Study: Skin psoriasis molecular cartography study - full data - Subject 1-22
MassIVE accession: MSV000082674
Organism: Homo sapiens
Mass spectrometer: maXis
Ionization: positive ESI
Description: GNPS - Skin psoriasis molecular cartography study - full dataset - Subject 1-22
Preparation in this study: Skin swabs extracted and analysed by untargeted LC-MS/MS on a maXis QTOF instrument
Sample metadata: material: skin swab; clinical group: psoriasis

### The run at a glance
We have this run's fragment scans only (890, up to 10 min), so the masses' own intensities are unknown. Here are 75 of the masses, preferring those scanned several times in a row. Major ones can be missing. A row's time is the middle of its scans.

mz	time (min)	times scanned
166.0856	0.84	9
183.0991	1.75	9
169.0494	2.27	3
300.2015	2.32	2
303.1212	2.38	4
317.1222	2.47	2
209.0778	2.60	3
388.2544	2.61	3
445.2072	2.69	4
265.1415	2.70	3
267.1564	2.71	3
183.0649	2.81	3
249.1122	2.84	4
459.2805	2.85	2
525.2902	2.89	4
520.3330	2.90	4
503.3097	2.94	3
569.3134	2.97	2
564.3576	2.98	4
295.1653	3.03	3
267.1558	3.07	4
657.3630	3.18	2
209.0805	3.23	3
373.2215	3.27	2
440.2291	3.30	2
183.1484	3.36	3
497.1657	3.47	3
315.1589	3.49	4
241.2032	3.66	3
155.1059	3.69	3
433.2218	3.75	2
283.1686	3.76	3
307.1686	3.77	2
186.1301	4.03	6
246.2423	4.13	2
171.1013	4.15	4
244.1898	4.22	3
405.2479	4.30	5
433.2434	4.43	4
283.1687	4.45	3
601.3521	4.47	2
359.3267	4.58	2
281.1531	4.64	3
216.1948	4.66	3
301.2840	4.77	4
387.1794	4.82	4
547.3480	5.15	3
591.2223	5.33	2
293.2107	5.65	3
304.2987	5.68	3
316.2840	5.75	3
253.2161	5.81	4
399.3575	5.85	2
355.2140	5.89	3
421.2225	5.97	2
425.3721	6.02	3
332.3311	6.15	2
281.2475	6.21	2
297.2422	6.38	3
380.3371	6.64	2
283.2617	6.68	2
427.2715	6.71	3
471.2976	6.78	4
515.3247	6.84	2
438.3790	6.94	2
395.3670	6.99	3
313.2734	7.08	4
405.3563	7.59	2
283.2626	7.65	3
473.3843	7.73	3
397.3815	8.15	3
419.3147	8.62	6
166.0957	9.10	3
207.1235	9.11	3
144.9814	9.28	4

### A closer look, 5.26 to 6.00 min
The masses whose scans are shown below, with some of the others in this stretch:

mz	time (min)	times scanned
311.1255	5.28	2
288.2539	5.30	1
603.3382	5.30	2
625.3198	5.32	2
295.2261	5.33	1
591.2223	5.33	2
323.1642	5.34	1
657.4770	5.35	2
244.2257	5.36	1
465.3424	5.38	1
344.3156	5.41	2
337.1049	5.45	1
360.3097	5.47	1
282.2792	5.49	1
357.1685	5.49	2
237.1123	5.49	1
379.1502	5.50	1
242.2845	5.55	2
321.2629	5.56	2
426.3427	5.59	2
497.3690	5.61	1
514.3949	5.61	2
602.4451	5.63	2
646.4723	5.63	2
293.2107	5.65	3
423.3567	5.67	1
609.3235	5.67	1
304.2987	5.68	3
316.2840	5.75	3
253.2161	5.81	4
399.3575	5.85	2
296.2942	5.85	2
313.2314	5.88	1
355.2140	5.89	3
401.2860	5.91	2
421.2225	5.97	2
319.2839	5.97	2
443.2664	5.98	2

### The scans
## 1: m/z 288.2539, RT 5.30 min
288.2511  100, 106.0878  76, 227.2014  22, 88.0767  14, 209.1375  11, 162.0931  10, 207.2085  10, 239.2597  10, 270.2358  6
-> Ion formula C16H34NO3+; adduct and structure open. This scan alone may not settle the call.

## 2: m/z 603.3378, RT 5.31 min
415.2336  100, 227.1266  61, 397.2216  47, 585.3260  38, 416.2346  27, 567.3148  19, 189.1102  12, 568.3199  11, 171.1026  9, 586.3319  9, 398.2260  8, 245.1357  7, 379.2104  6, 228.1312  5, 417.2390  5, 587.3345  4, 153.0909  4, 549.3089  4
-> Best ion formula, uncertain: C30H51O12+.
Peaks:
585.3260 C30H49O11+ (H2O lost)
568.3199 C30H48O10+•
567.3148 C30H47O10+ (2 H2O lost)
549.3089 C30H45O9+ (3 H2O lost)
415.2336 C21H35O8+
397.2216 C21H33O7+
379.2104 C21H31O6+
227.1266 C12H19O4+
171.1026 C9H15O3+
153.0909 C9H13O2+

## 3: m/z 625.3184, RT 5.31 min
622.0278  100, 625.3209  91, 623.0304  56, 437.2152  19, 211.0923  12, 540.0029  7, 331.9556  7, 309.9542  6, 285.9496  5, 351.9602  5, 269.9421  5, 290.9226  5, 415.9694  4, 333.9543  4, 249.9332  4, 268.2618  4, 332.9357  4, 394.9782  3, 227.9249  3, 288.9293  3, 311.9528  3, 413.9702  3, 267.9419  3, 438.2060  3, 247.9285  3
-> Best ion formula, uncertain: C30H50NaO12+. This scan alone may not settle the call. Some main peaks are unassigned, so the spectrum may be mixed.

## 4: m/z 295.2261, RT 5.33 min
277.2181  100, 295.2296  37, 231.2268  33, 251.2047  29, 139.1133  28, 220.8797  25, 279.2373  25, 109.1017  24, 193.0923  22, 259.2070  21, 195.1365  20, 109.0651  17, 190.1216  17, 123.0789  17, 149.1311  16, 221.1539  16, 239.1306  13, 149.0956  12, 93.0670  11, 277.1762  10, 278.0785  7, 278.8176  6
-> Ion formula C18H31O3+; adduct and structure open.

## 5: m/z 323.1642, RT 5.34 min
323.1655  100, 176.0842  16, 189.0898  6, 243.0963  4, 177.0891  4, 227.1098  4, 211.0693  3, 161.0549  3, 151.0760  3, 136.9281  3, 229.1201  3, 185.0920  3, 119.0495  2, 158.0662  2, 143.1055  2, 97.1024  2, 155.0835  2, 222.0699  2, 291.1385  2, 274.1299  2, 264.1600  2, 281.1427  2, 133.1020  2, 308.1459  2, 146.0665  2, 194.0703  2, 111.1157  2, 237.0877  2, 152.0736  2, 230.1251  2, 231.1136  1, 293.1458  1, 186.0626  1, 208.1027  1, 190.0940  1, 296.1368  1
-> Best ion formula, uncertain: C21H23O3+.

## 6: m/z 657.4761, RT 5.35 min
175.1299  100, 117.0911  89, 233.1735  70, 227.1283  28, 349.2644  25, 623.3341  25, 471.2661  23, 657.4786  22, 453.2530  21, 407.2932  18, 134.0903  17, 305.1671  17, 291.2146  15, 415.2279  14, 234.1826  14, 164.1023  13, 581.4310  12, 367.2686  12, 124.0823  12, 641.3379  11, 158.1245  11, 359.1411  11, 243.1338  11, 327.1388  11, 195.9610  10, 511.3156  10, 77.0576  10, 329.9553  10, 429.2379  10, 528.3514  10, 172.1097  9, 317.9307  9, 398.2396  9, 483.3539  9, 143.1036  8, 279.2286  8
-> Ion formula C33H69O12+; adduct and structure open. This scan alone may not settle the call. Some main peaks are unassigned, so the spectrum may be mixed.

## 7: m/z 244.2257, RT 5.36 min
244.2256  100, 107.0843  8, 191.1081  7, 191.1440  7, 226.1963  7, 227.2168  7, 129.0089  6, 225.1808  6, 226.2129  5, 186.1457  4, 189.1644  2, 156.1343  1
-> Ion formula C14H30NO2+; adduct and structure open. This scan alone may not settle the call.

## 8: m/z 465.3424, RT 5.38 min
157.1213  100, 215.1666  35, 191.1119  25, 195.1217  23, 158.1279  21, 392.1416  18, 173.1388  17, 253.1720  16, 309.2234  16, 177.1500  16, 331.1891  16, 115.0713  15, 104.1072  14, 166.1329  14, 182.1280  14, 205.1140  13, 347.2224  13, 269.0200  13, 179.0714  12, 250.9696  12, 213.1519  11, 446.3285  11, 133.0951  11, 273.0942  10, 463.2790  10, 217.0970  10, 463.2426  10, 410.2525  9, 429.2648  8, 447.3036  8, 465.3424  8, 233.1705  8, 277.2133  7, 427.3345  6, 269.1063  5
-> Best ion formula, uncertain: C24H49O8+. This scan alone may not settle the call. Some main peaks are unassigned, so the spectrum may be mixed.

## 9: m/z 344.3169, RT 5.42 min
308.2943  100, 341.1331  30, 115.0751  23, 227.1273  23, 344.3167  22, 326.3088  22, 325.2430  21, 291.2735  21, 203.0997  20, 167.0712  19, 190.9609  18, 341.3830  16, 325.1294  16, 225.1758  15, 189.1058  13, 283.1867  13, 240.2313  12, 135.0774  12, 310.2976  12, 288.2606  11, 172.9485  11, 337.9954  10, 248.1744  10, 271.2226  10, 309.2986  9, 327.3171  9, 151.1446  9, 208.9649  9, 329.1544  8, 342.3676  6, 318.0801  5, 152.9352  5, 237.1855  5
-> Ion formula C20H42NO3+; adduct and structure open. Some main peaks are unassigned, so the spectrum may be mixed.

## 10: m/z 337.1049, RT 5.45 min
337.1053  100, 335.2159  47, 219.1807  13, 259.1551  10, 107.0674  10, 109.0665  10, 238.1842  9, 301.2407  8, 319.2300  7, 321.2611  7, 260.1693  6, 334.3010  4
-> Best ion formula, uncertain: C18H18NaO5+. This ion alone may not settle the call.

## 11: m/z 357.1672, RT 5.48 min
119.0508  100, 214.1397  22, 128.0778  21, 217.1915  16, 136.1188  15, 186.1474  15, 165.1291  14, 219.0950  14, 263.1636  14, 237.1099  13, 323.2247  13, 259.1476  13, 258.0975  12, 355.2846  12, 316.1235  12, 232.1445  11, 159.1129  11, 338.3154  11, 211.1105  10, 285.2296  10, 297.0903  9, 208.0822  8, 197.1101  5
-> Best ion formula, uncertain: C21H25O5+. This scan alone may not settle the call. Some main peaks are unassigned, so the spectrum may be mixed.

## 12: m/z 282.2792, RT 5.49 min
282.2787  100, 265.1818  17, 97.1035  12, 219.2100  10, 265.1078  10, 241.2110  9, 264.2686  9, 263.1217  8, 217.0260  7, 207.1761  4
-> Likely formula C18H35NO ([M+H]+, ion C18H36NO+).

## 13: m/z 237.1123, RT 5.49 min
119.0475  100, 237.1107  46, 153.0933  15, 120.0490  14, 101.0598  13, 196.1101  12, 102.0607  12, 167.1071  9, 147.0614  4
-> Ion formula C13H17O4+; adduct and structure open. This scan alone may not settle the call. Some main peaks are unassigned, so the spectrum may be mixed.

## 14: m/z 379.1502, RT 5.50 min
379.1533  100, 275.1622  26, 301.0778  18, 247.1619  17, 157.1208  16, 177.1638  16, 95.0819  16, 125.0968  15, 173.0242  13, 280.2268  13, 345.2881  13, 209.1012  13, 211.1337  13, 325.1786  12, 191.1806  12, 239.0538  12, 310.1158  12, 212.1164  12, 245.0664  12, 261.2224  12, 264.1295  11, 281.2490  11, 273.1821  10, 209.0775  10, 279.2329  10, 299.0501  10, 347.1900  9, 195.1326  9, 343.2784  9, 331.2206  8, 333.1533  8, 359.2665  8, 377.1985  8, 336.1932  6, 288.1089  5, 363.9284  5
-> Best ion formula, uncertain: C21H24NaO5+. This ion alone may not settle the call.

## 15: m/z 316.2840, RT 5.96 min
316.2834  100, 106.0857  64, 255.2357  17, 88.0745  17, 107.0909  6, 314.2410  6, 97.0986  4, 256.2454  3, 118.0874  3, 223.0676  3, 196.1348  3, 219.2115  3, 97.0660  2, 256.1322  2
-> Likely formula C18H37NO3 ([M+H]+, ion C18H38NO3+). This scan alone may not settle the call. Confidence 0.86.
Possible structures for C18H37NO3 [M+H]+ (probability):
N,N-bis(2-hydroxyethyl)tetradecanamide, CCCCCCCCCCCCCC(=O)N(CCO)CCO: 28%
other: 72%
Peaks:
316.2834 C18H38NO3+ (precursor)
118.0874 C5H12NO2+
106.0857 C4H12NO2+
88.0745 C4H10NO+

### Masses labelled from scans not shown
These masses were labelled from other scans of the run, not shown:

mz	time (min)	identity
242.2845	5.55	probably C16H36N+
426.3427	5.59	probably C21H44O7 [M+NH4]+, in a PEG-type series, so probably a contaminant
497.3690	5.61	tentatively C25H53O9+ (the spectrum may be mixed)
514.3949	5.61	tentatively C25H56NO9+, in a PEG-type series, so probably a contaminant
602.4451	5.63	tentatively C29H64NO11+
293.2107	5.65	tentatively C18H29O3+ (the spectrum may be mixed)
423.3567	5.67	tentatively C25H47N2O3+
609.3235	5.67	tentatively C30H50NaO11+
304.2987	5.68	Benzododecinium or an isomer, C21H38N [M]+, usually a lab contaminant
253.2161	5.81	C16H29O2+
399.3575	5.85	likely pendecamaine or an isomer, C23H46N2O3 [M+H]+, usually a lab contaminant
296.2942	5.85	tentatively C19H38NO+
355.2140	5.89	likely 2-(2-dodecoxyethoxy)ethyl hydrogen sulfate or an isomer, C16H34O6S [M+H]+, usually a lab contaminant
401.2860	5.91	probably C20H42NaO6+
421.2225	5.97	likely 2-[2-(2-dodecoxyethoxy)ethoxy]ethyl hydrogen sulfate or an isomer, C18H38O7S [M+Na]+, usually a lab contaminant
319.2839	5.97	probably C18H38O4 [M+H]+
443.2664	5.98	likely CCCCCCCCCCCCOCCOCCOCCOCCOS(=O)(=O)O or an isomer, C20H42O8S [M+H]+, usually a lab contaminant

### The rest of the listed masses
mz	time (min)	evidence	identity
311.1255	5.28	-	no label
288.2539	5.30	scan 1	probably C16H34NO3+
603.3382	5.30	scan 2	tentatively C30H51O12+
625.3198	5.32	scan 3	tentatively C30H50NaO12+ (the spectrum may be mixed)
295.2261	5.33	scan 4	probably C18H31O3+
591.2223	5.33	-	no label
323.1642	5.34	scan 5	tentatively C21H23O3+
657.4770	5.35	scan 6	probably C33H69O12+ (the spectrum may be mixed)
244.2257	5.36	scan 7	probably C14H30NO2+
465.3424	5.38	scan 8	tentatively C24H49O8+ (the spectrum may be mixed)
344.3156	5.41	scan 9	probably C20H42NO3+ (the spectrum may be mixed)
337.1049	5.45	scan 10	tentatively C18H18NaO5+
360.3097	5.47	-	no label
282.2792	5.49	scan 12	probably C18H35NO [M+H]+
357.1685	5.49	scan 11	tentatively C21H25O5+ (the spectrum may be mixed)
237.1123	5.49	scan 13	probably C13H17O4+ (the spectrum may be mixed)
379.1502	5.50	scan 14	tentatively C21H24NaO5+
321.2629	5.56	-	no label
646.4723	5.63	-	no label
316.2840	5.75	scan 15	probably C18H37NO3 [M+H]+
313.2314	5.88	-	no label